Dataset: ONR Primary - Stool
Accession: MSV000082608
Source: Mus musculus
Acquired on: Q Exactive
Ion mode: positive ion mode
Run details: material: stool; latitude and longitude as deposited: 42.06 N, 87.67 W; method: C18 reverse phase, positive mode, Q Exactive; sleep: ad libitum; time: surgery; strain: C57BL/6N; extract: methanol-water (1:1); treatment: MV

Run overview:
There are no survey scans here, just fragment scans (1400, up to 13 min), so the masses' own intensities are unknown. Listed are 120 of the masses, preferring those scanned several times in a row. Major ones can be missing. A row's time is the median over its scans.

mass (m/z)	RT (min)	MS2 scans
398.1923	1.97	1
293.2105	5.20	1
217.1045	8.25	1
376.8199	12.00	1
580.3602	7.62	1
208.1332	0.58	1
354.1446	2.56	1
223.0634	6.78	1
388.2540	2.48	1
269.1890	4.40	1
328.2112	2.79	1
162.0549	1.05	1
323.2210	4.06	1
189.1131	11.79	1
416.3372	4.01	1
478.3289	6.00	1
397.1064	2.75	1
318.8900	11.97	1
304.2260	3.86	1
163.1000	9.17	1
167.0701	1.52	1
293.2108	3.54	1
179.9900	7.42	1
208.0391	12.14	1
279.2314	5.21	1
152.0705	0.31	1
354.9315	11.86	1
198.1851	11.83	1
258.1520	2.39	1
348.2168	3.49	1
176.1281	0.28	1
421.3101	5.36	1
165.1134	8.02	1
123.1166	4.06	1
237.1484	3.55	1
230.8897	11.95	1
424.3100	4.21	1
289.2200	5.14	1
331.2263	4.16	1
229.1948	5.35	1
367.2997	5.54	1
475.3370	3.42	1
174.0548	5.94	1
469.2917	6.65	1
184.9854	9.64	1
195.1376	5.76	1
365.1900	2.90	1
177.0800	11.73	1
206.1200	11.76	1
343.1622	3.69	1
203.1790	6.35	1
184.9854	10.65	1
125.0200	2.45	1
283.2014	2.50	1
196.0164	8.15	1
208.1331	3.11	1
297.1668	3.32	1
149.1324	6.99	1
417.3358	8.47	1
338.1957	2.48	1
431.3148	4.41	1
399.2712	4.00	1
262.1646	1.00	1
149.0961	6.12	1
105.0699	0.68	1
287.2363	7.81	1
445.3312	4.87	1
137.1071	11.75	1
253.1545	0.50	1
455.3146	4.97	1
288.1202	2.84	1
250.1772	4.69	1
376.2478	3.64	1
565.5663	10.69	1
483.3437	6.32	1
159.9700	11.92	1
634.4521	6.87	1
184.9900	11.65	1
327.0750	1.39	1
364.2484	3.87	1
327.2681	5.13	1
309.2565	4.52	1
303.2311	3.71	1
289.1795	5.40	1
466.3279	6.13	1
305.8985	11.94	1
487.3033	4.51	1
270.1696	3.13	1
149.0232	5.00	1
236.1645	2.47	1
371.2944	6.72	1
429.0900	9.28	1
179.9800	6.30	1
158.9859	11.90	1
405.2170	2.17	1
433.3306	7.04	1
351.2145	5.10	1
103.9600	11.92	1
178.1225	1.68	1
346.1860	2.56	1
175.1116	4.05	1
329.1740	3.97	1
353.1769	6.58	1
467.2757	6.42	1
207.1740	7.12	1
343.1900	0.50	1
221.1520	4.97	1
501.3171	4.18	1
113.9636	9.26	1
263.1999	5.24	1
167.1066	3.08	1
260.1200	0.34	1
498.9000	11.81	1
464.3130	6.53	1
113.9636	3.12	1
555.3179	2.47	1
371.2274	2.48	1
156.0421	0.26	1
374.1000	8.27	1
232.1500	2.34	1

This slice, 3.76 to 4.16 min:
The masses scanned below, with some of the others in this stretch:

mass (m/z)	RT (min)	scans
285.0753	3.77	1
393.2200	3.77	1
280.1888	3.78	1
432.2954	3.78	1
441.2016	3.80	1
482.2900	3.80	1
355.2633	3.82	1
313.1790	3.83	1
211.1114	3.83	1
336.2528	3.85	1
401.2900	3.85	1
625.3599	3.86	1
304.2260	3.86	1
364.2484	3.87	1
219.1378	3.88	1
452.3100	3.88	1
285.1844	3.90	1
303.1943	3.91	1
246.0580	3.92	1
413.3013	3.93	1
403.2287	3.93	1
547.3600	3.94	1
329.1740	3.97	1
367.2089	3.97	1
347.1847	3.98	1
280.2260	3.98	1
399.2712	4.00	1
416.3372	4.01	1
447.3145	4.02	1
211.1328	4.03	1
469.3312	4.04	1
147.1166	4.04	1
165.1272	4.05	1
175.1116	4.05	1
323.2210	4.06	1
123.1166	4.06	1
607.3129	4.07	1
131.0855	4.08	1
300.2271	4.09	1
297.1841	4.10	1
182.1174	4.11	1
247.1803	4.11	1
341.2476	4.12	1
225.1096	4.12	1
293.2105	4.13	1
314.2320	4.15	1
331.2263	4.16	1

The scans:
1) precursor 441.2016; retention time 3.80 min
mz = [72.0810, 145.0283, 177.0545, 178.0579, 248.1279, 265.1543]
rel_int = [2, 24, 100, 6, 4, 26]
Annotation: Putatively Diferuloyl putrescine (C24H28N2O6, [M+H]+): COc1cc(C=CC(=O)NCCCCNC(=O)C=Cc2ccc(O)c(OC)c2)ccc1O. (Benzenoids > Phenols).
Peak formulas, by exact mass: 265.1543 C14H21N2O3+ (piece *NCCCCNC(=O)C=Cc1ccc(O)c(OC)c1); 248.1279 C14H18NO3+ (piece *CCCCNC(=O)C=Cc1ccc(O)c(OC)c1); 177.0545 C10H9O3+ feruloyl acylium; 145.0283 C9H5O2+

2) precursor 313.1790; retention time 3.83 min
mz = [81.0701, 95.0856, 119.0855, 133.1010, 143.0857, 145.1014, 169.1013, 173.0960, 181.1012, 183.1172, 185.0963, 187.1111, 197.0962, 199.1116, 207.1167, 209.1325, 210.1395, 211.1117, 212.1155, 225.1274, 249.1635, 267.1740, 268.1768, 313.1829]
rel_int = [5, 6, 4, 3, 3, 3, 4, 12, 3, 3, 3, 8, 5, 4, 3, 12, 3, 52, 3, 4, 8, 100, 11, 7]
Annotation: The ion is C20H25O3+.
Peak formulas, by exact mass: 313.1829 C20H25O3+ precursor; 267.1740 C19H23O+ loss of CH2O2; 249.1635 C19H21+ loss of CH2O2 + H2O; 225.1274 C16H17O+ loss of C4H8O2; 211.1117 C15H15O+; 209.1325 C16H17+; 199.1116 C14H15O+; 197.0962 C14H13O+; 187.1111 C13H15O+; 173.0960 C12H13O+; 169.1013 C13H13+; 95.0856 C7H11+; 81.0701 C6H9+

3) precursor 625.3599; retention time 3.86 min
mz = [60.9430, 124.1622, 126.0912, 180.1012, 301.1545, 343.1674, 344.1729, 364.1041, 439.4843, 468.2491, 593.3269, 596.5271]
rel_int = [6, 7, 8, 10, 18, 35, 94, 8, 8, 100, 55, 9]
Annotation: Likely formula C34H48N4O7 ([M+H]+, ion C34H49N4O7+).
Peak formulas, by exact mass: 468.2491 C26H34N3O5+; 344.1729 C19H24N2O4+•; 343.1674 C22H21N3O+•; 301.1545 C17H21N2O3+; 180.1012 C10H14NO2+; 126.0912 C7H12NO+

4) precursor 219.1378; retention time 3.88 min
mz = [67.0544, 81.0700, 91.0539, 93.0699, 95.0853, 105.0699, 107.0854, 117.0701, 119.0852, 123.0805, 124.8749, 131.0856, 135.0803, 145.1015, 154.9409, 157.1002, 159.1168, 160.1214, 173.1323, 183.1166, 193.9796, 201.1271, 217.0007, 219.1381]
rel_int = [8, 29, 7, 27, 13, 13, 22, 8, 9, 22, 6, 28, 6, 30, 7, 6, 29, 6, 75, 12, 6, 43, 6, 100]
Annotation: The ion is C14H19O2+.
Peak formulas, by exact mass: 219.1381 C14H19O2+ precursor; 201.1271 C14H17O+ loss of H2O; 183.1166 C14H15+ loss of 2 H2O; 173.1323 C13H17+ loss of CH2O2; 159.1168 C12H15+ loss of C2H4O2; 157.1002 C12H13+ loss of C2H6O2; 145.1015 C11H13+ loss of C3H6O2; 135.0803 C9H11O+ loss of C5H8O; 131.0856 C10H11+ loss of C4H8O2; 123.0805 C8H11O+ loss of C6H8O; 119.0852 C9H11+; 117.0701 C9H9+; 107.0854 C8H11+; 105.0699 C8H9+; 95.0853 C7H11+; 93.0699 C7H9+; 91.0539 C7H7+; 81.0700 C6H9+; 67.0544 C5H7+

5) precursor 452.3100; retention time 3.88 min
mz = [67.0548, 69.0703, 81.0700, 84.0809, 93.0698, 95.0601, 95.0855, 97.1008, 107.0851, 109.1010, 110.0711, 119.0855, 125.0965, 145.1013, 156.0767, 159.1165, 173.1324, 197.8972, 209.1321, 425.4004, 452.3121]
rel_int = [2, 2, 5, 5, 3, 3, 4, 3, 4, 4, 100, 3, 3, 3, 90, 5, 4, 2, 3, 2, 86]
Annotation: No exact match. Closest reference: His-CA, CC(CCC(=O)NC(Cc1c[nH]cn1)C(=O)O)C1CCC2C3C(O)CC4CC(O)CCC4(C)C3CC(O)C12C ([M+H-H2O]+ 528.3432), shifted by -76.0313 (-C6H4). That gives C24H42N3O5+. The link is tentative.
Peak formulas, by exact mass: 452.3121 C24H42N3O5+ precursor; 209.1321 C16H17+; 159.1165 C12H15+; 156.0767 C6H10N3O2+; 145.1013 C11H13+; 125.0965 C8H13O+; 119.0855 C9H11+; 110.0711 C5H8N3+; 109.1010 C8H13+; 107.0851 C8H11+; 95.0855 C7H11+; 95.0601 C5H7N2+; 93.0698 C7H9+; 81.0700 C6H9+; 69.0703 C5H9+; 67.0548 C5H7+

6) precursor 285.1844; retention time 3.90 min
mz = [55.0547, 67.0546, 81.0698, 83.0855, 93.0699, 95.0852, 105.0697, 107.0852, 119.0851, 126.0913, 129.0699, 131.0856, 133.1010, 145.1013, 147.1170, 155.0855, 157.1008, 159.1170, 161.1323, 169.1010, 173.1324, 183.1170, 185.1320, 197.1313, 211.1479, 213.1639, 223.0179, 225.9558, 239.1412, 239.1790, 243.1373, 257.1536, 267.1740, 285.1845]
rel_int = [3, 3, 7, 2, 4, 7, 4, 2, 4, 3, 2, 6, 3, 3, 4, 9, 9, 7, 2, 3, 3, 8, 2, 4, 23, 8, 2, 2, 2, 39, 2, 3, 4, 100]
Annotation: The ion is C19H25O2+.
Peak formulas, by exact mass: 285.1845 C19H25O2+ precursor; 267.1740 C19H23O+ loss of H2O; 257.1536 C17H21O2+ loss of C2H4; 243.1373 C16H19O2+ loss of C3H6; 239.1790 C18H23+ loss of CH2O2; 213.1639 C16H21+ loss of C3H4O2; 211.1479 C16H19+ loss of C3H6O2; 185.1320 C14H17+; 183.1170 C14H15+; 173.1324 C13H17+; 169.1010 C13H13+; 161.1323 C12H17+; 159.1170 C12H15+; 157.1008 C12H13+; 155.0855 C12H11+; 147.1170 C11H15+; 145.1013 C11H13+; 133.1010 C10H13+; 131.0856 C10H11+; 129.0699 C10H9+; 119.0851 C9H11+; 107.0852 C8H11+; 105.0697 C8H9+; 95.0852 C7H11+; 93.0699 C7H9+; 83.0855 C6H11+; 81.0698 C6H9+; 67.0546 C5H7+; 55.0547 C4H7+

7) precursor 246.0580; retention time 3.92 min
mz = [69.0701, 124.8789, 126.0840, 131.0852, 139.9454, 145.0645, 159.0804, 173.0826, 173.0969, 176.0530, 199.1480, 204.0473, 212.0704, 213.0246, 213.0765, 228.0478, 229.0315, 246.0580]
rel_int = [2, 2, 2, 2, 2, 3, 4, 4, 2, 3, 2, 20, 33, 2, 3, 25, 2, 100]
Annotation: Likely formula C13H11NO2S ([M+H]+, ion C13H12NO2S+).
Peak formulas, by exact mass: 246.0580 C13H12NO2S+ precursor; 229.0315 C13H9O2S+ loss of NH3; 228.0478 C13H10NOS+ loss of H2O; 212.0704 C13H10NO2+ loss of H2S; 204.0473 C11H10NOS+ loss of C2H2O; 176.0530 C10H10NS+ loss of C3H2O2; 173.0826 C11H11NO+•; 159.0804 C11H11O+ loss of C2HNOS; 145.0645 C10H9O+; 131.0852 C10H11+

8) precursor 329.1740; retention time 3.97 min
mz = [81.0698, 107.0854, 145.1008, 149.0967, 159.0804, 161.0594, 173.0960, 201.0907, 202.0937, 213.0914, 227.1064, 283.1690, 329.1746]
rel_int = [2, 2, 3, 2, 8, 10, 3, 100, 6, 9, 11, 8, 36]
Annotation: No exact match. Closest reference: 1,4a-dimethyl-9-oxo-7-propan-2-yl-3,4,10,10a-tetrahydro-2H-phenanthrene-1-carboxylic acid, CC(C)c1ccc2c(c1)C(=O)CC1C(C)(C(=O)O)CCCC21C ([M+H]+ 315.1955), shifted by +13.9793 (+O -H2). Likely C20H24O4, observed as [M+H]+. Most simply CH2 oxidized to a carbonyl, position undetermined. Treat the relationship as a lead only.
Peak formulas, by exact mass: 329.1746 C20H25O4+ precursor; 283.1690 C19H23O2+ loss of CH2O2; 227.1064 C15H15O2+; 213.0914 C14H13O2+; 201.0907 C13H13O2+; 173.0960 C12H13O+; 161.0594 C10H9O2+; 107.0854 C8H11+

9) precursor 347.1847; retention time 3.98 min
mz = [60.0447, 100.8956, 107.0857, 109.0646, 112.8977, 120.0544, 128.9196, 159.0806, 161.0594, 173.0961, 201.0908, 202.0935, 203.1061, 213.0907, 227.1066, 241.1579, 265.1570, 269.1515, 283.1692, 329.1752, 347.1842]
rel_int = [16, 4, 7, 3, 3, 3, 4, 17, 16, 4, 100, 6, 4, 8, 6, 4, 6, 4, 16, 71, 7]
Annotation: The ion is C20H27O5+. Class: Prenol lipids.
Peak formulas, by exact mass: 347.1842 C20H27O5+ precursor; 329.1752 C20H25O4+ loss of H2O; 283.1692 C19H23O2+ loss of CH2O2 + H2O; 241.1579 C17H21O+; 227.1066 C15H15O2+; 213.0907 C14H13O2+; 201.0908 C13H13O2+; 161.0594 C10H9O2+; 159.0806 C11H11O+; 107.0857 C8H11+

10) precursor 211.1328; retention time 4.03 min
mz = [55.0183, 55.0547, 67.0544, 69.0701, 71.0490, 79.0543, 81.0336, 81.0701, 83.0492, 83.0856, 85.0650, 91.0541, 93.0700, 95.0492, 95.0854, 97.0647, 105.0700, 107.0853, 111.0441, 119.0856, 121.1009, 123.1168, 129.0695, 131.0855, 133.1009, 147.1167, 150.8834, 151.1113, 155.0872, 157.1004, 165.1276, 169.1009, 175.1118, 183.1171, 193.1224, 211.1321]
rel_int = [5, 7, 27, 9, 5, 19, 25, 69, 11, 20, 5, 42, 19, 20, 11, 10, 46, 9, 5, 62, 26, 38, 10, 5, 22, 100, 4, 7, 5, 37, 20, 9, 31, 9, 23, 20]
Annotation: The ion is C12H19O3+.
Peak formulas, by exact mass: 211.1321 C12H19O3+ precursor; 193.1224 C12H17O2+ loss of H2O; 175.1118 C12H15O+ loss of 2 H2O; 165.1276 C11H17O+ loss of CH2O2; 157.1004 C12H13+ loss of 3 H2O; 151.1113 C10H15O+ loss of C2H4O2; 147.1167 C11H15+ loss of CH2O2 + H2O; 133.1009 C10H13+ loss of C2H6O3; 131.0855 C10H11+; 129.0695 C10H9+; 123.1168 C9H15+ loss of C3H4O3; 121.1009 C9H13+ loss of C3H6O3; 119.0856 C9H11+ loss of C3H8O3; 111.0441 C6H7O2+; 107.0853 C8H11+; 105.0700 C8H9+; 97.0647 C6H9O+; 95.0854 C7H11+; 95.0492 C6H7O+; 93.0700 C7H9+; 91.0541 C7H7+; 85.0650 C5H9O+; 83.0856 C6H11+; 83.0492 C5H7O+; 81.0701 C6H9+; 81.0336 C5H5O+; 79.0543 C6H7+; 71.0490 C4H7O+; 69.0701 C5H9+; 67.0544 C5H7+; 55.0547 C4H7+; 55.0183 C3H3O+

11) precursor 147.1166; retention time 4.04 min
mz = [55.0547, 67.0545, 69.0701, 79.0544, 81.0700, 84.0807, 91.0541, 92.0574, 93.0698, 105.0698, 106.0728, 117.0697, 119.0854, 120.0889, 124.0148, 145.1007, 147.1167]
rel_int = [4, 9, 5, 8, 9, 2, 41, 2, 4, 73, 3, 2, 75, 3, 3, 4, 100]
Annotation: The ion is C11H15+.
Peak formulas, by exact mass: 147.1167 C11H15+ precursor; 119.0854 C9H11+ loss of C2H4; 105.0698 C8H9+ loss of C3H6; 93.0698 C7H9+ loss of C4H6; 91.0541 C7H7+ loss of C4H8; 81.0700 C6H9+ loss of C5H6; 79.0544 C6H7+ loss of C5H8; 69.0701 C5H9+ loss of C6H6; 67.0545 C5H7+ loss of C6H8; 55.0547 C4H7+ loss of C7H8

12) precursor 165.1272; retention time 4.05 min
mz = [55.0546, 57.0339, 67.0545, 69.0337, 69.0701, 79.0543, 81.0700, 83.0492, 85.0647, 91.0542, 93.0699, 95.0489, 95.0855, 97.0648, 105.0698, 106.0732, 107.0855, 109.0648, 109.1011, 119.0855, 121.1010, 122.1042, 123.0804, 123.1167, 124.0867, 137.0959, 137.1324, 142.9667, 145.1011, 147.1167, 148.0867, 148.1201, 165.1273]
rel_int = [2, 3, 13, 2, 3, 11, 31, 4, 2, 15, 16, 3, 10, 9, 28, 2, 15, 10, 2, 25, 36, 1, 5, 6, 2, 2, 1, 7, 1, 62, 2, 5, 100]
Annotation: The ion is C11H17O+.
Peak formulas, by exact mass: 165.1273 C11H17O+ precursor; 147.1167 C11H15+ loss of H2O; 123.1167 C9H15+ loss of C2H2O; 123.0804 C8H11O+ loss of C3H6; 121.1010 C9H13+ loss of C2H4O; 119.0855 C9H11+ loss of C2H6O; 109.0648 C7H9O+ loss of C4H8; 107.0855 C8H11+ loss of C3H6O; 105.0698 C8H9+ loss of C3H8O; 97.0648 C6H9O+ loss of C5H8; 95.0855 C7H11+ loss of C4H6O; 95.0489 C6H7O+ loss of C5H10; 93.0699 C7H9+ loss of C4H8O; 91.0542 C7H7+ loss of C4H10O; 83.0492 C5H7O+ loss of C6H10; 81.0700 C6H9+ loss of C5H8O; 79.0543 C6H7+ loss of C5H10O; 69.0701 C5H9+ loss of C6H8O; 67.0545 C5H7+ loss of C6H10O; 57.0339 C3H5O+

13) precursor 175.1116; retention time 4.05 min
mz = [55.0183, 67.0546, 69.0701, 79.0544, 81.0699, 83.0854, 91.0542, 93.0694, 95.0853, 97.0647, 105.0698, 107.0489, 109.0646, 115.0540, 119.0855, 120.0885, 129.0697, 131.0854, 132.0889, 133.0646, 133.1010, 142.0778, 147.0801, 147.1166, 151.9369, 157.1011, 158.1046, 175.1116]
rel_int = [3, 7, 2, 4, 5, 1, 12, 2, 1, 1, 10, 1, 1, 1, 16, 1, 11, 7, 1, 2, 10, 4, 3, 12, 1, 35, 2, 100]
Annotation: The ion is C12H15O+. Possibly formed in the source.
Peak formulas, by exact mass: 175.1116 C12H15O+ precursor; 157.1011 C12H13+ loss of H2O; 147.1166 C11H15+ loss of CO; 147.0801 C10H11O+ loss of C2H4; 142.0778 C11H10+•; 133.1010 C10H13+ loss of C2H2O; 133.0646 C9H9O+ loss of C3H6; 131.0854 C10H11+ loss of C2H4O; 129.0697 C10H9+ loss of C2H6O; 119.0855 C9H11+ loss of C3H4O; 105.0698 C8H9+ loss of C4H6O; 93.0694 C7H9+ loss of C5H6O; 91.0542 C7H7+ loss of C5H8O; 81.0699 C6H9+ loss of C6H6O; 79.0544 C6H7+ loss of C6H8O; 69.0701 C5H9+; 67.0546 C5H7+; 55.0183 C3H3O+

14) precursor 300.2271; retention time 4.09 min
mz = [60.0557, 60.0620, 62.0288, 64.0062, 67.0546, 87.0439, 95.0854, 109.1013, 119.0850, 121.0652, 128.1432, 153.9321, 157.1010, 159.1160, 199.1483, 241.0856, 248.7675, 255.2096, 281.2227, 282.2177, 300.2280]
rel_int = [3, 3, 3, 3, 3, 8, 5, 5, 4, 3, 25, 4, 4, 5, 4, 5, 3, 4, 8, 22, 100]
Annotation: Precursor loses H2O to 282.2177. Low-mass fragments fit 128.1432 C8H18N+, 109.1013 C8H13+, 95.0854 C7H11+, 87.0439 C4H7O2+, 67.0546 C5H7+.

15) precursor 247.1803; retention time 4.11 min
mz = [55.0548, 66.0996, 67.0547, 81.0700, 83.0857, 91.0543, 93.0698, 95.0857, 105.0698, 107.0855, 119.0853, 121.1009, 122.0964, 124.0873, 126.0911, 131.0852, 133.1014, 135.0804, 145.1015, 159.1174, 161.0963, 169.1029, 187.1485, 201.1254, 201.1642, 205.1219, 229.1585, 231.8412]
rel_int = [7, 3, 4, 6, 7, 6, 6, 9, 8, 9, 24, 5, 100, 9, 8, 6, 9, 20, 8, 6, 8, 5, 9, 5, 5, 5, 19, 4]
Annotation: Candidate ion formulas, none certain: C15H23N2O+, score 0.59. If C15H23N2O+: peaks explained: 187.1485 C14H19+, 161.0963 C11H13O+, 159.1174 C12H15+, 145.1015 C11H13+, 135.0804 C9H11O+, 133.1014 C10H13+, 131.0852 C10H11+, 126.0911 C7H12NO+, 122.0964 C8H12N+, 121.1009 C9H13+, 119.0853 C9H11+, 107.0855 C8H11+, 105.0698 C8H9+, 95.0857 C7H11+, 93.0698 C7H9+, 91.0543 C7H7+, 83.0857 C6H11+, 81.0700 C6H9+, 67.0547 C5H7+, 55.0548 C4H7+.

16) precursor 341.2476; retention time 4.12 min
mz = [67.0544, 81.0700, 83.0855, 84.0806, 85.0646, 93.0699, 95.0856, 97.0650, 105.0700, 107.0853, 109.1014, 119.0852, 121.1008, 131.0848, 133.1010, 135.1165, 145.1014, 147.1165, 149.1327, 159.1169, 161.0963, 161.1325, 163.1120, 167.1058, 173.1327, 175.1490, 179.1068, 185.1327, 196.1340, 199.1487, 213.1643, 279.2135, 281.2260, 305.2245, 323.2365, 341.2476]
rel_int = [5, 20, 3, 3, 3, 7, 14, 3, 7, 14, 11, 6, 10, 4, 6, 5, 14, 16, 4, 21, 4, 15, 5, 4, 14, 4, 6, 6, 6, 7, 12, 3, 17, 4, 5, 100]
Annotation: Precursor loses H2O to 323.2365, C2H4O2 to 281.2260. Low-mass fragments fit 173.1327 C13H17+, 163.1120 C11H15O+, 161.1325 C12H17+, 159.1169 C12H15+, 149.1327 C11H17+, 147.1165 C11H15+, 145.1014 C11H13+, 135.1165 C10H15+, 133.1010 C10H13+, 131.0848 C10H11+, 121.1008 C9H13+, 119.0852 C9H11+, 109.1014 C8H13+, 107.0853 C8H11+, 105.0700 C8H9+, 97.0650 C6H9O+, 95.0856 C7H11+, 93.0699 C7H9+, 85.0646 C5H9O+, 84.0806 C5H10N+, 83.0855 C6H11+, 81.0700 C6H9+, 67.0544 C5H7+. Possible markers: 84.0806 (lysine or pipecolate immonium).

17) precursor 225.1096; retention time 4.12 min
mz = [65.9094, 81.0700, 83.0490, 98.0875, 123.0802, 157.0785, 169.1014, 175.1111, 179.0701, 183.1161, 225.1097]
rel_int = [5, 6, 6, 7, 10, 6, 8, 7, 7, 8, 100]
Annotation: The ion is C10H18NaO4+. This ion alone may not settle the call.

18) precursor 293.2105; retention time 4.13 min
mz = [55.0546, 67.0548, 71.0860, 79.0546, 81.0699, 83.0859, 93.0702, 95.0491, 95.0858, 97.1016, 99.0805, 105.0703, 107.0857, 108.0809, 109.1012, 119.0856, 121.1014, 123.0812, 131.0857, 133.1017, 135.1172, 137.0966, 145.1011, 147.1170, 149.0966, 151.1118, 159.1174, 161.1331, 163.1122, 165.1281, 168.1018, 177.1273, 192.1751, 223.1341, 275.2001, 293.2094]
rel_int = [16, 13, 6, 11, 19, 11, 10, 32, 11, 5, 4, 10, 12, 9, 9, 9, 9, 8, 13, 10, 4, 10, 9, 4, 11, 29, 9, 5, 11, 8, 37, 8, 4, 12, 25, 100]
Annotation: The ion is C18H29O3+. Class: Fatty Acyls.
Peak formulas, by exact mass: 293.2094 C18H29O3+ precursor; 275.2001 C18H27O2+ loss of H2O; 177.1273 C12H17O+; 165.1281 C11H17O+; 163.1122 C11H15O+; 161.1331 C12H17+; 159.1174 C12H15+; 151.1118 C10H15O+; 149.0966 C10H13O+; 147.1170 C11H15+; 145.1011 C11H13+; 137.0966 C9H13O+; 135.1172 C10H15+; 133.1017 C10H13+; 131.0857 C10H11+; 123.0812 C8H11O+; 121.1014 C9H13+; 119.0856 C9H11+; 109.1012 C8H13+; 107.0857 C8H11+; 105.0703 C8H9+; 99.0805 C6H11O+; 97.1016 C7H13+; 95.0858 C7H11+; 95.0491 C6H7O+; 93.0702 C7H9+; 83.0859 C6H11+; 81.0699 C6H9+; 79.0546 C6H7+; 71.0860 C5H11+; 67.0548 C5H7+; 55.0546 C4H7+

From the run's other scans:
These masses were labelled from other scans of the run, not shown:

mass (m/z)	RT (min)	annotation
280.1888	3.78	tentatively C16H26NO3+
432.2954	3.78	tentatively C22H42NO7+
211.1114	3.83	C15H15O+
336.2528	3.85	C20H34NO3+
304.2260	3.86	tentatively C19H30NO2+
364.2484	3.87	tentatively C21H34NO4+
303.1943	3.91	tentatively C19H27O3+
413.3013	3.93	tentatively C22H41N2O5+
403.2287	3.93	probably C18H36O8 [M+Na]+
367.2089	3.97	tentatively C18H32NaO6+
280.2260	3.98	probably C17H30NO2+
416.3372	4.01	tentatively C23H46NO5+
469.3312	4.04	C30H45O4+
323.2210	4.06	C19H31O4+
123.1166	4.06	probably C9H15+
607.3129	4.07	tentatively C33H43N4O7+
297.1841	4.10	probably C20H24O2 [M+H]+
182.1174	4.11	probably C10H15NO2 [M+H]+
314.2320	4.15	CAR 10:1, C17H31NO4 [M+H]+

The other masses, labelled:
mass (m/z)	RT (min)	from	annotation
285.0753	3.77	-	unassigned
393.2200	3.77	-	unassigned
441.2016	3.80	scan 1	putatively Diferuloyl putrescine, C24H28N2O6 [M+H]+
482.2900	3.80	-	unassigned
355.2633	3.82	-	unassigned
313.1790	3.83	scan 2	C20H25O3+
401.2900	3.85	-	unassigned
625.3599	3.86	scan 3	probably C34H48N4O7 [M+H]+
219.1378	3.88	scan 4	C14H19O2+
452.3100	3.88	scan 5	C24H42N3O5+
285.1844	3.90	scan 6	C19H25O2+
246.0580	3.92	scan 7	probably C13H11NO2S [M+H]+
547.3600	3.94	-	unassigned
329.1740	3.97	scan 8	probably C20H24O4 [M+H]+
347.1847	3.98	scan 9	C20H27O5+
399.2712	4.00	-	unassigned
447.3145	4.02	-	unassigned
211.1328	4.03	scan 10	C12H19O3+
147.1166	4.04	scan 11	C11H15+
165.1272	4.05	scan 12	C11H17O+
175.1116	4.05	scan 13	C12H15O+
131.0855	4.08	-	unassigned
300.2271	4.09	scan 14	unassigned
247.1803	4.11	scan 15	unassigned
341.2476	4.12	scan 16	unassigned
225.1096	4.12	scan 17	probably C10H18NaO4+
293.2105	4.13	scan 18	C18H29O3+
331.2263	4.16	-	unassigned